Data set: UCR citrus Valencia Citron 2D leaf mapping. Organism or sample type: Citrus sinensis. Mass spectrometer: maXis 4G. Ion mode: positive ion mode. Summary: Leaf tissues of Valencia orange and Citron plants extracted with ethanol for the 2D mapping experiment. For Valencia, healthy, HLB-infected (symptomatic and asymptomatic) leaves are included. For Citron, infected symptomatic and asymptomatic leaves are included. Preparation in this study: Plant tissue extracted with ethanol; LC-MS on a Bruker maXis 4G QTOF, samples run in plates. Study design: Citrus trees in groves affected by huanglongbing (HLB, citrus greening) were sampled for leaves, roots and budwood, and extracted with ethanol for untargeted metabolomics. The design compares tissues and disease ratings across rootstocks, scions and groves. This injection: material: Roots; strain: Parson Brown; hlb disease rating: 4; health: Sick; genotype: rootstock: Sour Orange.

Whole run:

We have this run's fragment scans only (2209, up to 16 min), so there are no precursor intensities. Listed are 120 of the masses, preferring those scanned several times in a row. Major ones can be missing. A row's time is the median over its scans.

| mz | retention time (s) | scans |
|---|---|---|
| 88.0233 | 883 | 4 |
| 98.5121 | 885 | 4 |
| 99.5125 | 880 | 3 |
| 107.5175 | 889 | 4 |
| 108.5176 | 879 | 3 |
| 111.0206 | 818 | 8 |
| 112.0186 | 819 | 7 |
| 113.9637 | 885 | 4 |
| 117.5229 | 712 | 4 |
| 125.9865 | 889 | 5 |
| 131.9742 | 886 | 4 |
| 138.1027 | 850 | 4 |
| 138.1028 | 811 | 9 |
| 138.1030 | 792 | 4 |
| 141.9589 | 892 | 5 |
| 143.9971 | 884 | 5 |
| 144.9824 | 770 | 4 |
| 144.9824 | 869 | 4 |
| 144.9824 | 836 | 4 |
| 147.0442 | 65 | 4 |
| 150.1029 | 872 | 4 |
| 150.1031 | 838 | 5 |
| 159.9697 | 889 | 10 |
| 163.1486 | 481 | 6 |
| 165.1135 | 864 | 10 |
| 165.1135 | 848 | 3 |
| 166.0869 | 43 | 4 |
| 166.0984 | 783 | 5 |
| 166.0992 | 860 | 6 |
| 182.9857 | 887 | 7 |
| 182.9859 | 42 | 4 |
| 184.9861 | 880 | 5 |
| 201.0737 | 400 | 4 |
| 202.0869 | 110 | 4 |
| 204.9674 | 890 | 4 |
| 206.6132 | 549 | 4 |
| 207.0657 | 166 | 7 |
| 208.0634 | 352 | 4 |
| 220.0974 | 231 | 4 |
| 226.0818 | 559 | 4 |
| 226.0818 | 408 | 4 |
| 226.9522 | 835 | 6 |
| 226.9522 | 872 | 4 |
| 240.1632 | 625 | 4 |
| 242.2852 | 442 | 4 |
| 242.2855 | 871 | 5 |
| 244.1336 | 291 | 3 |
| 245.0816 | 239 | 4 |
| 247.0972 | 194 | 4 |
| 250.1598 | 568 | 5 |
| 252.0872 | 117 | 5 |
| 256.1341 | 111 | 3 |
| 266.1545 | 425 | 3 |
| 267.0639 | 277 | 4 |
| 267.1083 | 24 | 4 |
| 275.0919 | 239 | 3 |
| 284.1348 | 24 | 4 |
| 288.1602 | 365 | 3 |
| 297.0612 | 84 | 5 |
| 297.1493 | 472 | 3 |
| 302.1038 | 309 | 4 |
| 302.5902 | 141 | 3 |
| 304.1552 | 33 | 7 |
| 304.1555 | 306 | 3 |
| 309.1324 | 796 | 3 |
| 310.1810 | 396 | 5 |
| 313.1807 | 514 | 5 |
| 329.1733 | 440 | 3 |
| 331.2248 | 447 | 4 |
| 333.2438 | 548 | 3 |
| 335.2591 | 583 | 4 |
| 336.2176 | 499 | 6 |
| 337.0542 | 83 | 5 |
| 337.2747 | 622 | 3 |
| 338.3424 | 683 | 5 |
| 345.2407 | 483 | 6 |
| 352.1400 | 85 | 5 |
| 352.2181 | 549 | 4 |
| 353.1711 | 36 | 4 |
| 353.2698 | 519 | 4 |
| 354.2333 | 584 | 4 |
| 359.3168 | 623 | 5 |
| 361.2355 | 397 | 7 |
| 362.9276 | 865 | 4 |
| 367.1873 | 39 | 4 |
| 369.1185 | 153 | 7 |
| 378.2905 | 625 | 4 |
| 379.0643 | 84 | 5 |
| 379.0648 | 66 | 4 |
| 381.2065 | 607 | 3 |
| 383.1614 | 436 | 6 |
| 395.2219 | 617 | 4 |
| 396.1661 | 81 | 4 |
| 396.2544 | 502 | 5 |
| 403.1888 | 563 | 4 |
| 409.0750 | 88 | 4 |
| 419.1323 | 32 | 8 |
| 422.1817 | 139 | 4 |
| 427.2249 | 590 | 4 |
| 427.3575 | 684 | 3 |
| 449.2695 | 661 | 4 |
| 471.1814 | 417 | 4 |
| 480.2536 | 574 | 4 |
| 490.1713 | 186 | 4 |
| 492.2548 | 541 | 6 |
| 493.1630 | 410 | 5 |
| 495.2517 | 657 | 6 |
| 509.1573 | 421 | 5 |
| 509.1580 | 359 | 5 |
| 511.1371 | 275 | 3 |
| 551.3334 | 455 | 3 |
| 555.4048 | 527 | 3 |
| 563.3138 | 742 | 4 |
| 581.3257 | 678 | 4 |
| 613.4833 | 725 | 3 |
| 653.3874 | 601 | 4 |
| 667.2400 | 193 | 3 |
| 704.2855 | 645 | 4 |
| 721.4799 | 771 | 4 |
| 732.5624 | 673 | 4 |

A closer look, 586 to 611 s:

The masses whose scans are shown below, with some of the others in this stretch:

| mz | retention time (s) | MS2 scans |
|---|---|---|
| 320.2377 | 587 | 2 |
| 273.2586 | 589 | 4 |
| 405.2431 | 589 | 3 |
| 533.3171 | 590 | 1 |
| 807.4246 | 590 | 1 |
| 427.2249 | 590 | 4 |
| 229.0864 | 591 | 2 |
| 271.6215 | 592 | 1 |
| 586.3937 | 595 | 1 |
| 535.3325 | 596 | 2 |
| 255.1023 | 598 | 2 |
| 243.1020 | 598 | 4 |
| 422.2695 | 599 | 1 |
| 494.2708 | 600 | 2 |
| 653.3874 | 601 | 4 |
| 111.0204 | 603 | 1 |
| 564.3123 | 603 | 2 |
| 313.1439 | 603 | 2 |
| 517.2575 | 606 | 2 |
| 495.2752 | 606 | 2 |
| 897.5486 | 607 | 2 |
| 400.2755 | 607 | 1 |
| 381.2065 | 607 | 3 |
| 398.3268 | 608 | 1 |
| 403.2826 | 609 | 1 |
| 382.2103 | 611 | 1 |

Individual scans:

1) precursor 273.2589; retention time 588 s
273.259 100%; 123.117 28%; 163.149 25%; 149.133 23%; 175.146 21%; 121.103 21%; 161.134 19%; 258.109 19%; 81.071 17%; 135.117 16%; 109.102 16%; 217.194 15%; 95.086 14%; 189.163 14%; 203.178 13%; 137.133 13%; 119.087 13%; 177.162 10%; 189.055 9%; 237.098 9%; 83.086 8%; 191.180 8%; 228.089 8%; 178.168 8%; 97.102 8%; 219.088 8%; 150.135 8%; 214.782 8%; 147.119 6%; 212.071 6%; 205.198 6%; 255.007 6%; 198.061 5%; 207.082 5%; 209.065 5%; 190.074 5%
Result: Composition C20H33+; not identified further.

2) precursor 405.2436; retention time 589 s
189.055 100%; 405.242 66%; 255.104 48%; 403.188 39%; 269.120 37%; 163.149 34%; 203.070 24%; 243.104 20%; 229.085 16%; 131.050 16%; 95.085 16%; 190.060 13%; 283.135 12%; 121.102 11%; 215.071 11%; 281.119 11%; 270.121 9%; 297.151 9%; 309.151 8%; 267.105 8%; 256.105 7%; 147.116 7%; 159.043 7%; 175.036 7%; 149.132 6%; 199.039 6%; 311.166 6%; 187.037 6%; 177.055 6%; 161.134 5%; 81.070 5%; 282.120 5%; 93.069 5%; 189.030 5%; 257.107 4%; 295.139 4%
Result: Low-mass fragments fit 149.132 C11H17+, 95.085 C7H11+, 81.070 C6H9+.

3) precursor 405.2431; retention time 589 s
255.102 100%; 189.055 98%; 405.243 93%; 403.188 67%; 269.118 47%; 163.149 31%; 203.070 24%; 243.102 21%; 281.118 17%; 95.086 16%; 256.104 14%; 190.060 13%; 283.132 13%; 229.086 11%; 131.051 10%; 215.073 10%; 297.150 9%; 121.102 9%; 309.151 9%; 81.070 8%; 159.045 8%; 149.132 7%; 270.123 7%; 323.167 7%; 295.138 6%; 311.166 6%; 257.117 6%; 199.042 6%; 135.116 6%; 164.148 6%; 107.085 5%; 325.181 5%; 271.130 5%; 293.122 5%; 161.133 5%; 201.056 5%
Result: Low-mass fragments fit 163.149 C12H19+, 149.132 C11H17+, 135.116 C10H15+, 121.102 C9H13+, 107.085 C8H11+, 95.086 C7H11+, 81.070 C6H9+.

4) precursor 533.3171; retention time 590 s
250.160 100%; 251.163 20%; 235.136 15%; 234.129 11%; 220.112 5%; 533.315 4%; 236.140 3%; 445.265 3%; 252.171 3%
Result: Formula candidates: C28H45N4O4S+, score 0.11.

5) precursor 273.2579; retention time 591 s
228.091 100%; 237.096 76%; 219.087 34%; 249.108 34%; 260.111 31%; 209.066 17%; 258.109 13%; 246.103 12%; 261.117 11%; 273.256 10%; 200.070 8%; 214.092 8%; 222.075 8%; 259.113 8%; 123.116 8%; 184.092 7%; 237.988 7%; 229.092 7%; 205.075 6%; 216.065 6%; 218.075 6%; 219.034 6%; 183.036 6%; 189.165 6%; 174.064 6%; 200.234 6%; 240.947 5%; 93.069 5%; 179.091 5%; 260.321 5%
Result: Composition C20H33+; not identified further. A better scan would help confirm this. Some main peaks are unassigned, so the spectrum may be mixed.

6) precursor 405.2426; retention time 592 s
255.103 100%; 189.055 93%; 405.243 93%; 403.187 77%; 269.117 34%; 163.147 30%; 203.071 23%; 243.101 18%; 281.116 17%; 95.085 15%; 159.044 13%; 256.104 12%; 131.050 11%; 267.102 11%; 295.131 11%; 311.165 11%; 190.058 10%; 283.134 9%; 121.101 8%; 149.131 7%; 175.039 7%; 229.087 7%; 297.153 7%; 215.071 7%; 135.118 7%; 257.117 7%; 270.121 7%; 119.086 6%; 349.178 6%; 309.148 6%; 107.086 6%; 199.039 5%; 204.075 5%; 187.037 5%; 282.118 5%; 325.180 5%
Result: Low-mass fragments fit 121.101 C9H13+, 119.086 C9H11+, 95.085 C7H11+.

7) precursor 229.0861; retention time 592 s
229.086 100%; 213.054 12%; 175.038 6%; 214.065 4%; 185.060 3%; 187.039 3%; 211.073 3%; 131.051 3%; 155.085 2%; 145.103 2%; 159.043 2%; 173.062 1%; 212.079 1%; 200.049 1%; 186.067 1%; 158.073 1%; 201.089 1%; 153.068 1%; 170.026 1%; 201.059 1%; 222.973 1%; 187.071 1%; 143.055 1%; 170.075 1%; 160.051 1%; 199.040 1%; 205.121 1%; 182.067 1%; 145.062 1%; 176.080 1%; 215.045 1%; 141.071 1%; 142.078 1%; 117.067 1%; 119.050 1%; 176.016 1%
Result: Composition C14H13O3+; not identified further. A better scan would help confirm this.

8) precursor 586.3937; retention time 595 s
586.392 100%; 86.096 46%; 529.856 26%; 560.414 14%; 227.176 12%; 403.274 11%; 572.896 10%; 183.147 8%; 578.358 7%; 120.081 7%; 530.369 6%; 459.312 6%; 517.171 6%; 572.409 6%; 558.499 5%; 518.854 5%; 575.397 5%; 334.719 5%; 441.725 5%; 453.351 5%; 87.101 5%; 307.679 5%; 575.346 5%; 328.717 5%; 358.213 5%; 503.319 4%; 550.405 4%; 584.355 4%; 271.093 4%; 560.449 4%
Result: Low-mass fragments fit 120.081 C8H10N+, 86.096 C5H12N+.

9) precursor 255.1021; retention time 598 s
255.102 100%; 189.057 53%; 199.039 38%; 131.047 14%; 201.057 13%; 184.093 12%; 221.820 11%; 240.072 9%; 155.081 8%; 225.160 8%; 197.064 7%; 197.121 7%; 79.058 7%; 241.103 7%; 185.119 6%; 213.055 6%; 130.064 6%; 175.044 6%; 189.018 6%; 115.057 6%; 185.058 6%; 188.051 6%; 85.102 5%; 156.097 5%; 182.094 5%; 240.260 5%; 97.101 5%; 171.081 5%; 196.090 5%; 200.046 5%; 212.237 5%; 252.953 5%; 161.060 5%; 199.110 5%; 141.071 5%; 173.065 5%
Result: Composition C16H15O3+; not identified further.

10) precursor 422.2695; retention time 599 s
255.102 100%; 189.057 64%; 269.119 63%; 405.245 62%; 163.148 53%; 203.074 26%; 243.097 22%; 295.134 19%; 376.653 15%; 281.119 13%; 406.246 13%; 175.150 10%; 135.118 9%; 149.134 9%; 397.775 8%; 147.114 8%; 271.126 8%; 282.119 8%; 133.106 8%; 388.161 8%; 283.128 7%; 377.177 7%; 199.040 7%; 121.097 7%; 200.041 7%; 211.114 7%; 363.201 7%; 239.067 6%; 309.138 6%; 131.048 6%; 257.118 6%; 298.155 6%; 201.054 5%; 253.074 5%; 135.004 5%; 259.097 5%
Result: Formula candidates: C27H36NO3+, score 0.75. Under C27H36NO3+: assigned ions: 295.134 C19H19O3+, 269.119 C17H17O3+, 257.118 C16H17O3+, 255.102 C16H15O3+, 199.040 C12H7O3+, 163.148 C12H19+, 135.118 C10H15+.

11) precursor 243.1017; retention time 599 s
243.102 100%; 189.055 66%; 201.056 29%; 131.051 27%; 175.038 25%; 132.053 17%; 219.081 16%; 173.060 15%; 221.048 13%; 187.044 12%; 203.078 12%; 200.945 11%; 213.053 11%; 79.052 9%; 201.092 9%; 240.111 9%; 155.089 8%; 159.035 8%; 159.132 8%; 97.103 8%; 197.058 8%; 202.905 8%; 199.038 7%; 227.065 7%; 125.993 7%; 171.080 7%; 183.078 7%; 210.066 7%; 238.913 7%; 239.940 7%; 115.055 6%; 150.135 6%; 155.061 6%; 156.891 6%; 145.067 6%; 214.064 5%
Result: Tentative composition C15H15O3+.

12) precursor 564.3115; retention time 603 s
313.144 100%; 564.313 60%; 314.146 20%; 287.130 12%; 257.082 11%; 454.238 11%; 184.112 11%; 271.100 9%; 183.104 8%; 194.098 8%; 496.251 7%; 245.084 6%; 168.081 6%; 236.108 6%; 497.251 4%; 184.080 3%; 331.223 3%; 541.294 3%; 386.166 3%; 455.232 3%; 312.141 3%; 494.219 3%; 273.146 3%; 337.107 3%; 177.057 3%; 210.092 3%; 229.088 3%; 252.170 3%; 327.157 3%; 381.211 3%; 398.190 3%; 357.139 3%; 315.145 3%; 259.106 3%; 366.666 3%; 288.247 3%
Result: Tentative composition C37H42NO4+.
Assigned peaks:
  564.313: C37H42NO4+ (precursor)
  454.238: C30H32NO3+ (loss of C7H10O)
  313.144: C19H21O4+
  287.130: C20H17NO+•
  257.082: C15H13O4+
  236.108: C16H14NO+
  184.112: C13H14N+
  168.081: C12H10N+

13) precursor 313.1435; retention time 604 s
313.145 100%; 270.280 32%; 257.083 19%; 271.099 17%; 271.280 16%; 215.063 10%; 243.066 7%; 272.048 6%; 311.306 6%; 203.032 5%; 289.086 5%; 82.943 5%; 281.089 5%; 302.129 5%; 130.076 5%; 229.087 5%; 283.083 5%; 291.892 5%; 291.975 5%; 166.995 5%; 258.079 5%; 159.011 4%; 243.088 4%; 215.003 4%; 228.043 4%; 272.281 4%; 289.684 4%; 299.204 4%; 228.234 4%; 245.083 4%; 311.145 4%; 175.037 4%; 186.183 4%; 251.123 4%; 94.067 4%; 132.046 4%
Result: Composition C19H21O4+; not identified further. A better scan would help confirm this.

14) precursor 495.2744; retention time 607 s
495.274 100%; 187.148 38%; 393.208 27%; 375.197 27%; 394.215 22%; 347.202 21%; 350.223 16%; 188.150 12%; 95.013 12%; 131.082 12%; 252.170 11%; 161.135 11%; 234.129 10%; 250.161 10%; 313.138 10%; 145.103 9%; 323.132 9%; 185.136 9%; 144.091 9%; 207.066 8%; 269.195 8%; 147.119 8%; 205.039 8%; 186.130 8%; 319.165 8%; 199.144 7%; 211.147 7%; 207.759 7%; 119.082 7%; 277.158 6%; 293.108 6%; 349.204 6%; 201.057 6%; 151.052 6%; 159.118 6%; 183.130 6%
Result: Low-mass fragments fit 131.082 C5H11N2O2+, 119.082 C4H11N2O2+, 95.013 C5H3O2+.

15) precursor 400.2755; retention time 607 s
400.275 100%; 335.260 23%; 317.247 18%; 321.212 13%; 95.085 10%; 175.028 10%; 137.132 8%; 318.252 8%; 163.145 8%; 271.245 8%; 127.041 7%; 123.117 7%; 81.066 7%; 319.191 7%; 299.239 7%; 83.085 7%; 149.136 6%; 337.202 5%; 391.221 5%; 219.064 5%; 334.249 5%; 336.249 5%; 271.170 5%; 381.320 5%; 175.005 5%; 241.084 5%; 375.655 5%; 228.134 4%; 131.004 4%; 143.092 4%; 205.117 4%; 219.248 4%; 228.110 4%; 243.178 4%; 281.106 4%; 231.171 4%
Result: Low-mass fragments fit 137.132 C10H17+, 123.117 C9H15+, 95.085 C7H11+, 83.085 C6H11+.

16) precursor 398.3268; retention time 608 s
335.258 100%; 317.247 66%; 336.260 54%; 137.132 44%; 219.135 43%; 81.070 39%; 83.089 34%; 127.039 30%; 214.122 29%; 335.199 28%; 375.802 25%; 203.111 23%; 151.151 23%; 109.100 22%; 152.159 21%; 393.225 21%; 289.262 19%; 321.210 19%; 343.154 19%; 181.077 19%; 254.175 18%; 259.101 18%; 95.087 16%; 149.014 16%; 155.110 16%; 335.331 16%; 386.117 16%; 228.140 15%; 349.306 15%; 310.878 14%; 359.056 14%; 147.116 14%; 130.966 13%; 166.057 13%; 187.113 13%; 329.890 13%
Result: Tentative composition C23H44NO4+. A better scan would help confirm this. Some main peaks are unassigned, so the spectrum may be mixed.

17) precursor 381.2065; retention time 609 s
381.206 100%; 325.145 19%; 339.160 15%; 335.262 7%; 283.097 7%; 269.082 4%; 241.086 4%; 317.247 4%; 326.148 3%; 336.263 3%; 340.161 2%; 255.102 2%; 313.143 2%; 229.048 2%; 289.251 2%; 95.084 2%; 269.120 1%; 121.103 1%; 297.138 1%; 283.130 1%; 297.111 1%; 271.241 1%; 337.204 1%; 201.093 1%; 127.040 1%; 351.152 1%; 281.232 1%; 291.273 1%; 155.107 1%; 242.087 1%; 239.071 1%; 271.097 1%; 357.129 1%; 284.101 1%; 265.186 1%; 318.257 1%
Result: [M+H]+ of C24H28O4; probably Clausarin, C=CC(C)(C)c1cc2c(O)c3c(c(C(C)(C)C=C)c2oc1=O)OC(C)(C)C=C3 or a near isomer. Class: Coumarins and derivatives.
Ranked candidates for C24H28O4 [M+H]+:
  Clausarin, C=CC(C)(C)c1cc2c(O)c3c(c(C(C)(C)C=C)c2oc1=O)OC(C)(C)C=C3, p=0.10
  something else, p=0.90
Assigned peaks:
  381.206: C24H29O4+ (precursor)
  339.160: C21H23O4+ (loss of C3H6)
  325.145: C20H21O4+ (loss of C4H8)
  313.143: C19H21O4+ (loss of C5H8)
  283.097: C17H15O4+ (loss of C7H14)
  271.097: C16H15O4+ (loss of C8H14)
  269.082: C16H13O4+ (loss of C8H16)
  255.102: C16H15O3+ (loss of C8H14O)
  241.086: C15H13O3+ (loss of C9H16O)
  239.071: C15H11O3+ (loss of C9H18O)
  155.107: C9H15O2+
  127.040: C6H7O3+

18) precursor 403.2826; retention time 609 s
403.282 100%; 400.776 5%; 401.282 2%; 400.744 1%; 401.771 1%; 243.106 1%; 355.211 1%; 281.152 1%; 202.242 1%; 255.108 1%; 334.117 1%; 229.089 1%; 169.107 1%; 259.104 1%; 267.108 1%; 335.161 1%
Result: Tentative composition C23H40NaO4+. Another ion of the same compound would help confirm this.

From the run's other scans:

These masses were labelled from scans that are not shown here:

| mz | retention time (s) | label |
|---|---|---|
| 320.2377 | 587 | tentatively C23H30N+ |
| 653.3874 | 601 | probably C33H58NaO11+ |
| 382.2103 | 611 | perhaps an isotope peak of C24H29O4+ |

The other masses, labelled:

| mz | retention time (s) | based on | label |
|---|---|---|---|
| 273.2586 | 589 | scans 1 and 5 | probably C20H33+ |
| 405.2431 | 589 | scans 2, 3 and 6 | not assigned |
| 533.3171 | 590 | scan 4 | not assigned |
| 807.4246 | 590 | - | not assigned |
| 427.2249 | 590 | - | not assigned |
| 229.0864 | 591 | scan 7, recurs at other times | probably C14H13O3+ (perhaps background, or a peak's tail) |
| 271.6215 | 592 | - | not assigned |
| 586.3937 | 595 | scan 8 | not assigned |
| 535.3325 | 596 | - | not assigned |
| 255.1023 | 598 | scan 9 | probably C16H15O3+ |
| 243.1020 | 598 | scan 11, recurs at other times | tentatively C15H15O3+ (perhaps background, or a peak's tail) |
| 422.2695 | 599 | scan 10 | not assigned |
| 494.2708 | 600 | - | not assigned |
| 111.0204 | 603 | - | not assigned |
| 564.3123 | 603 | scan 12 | tentatively C37H42NO4+ |
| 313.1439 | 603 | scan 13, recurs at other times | probably C19H21O4+ (perhaps background, or a peak's tail) |
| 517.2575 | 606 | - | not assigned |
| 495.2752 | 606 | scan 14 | not assigned |
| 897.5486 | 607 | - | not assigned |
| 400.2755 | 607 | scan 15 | not assigned |
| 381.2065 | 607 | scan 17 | likely Clausarin or an isomer, C24H28O4 [M+H]+ |
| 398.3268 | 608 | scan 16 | tentatively C23H44NO4+ (the spectrum may be mixed) |
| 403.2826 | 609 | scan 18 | tentatively C23H40NaO4+ |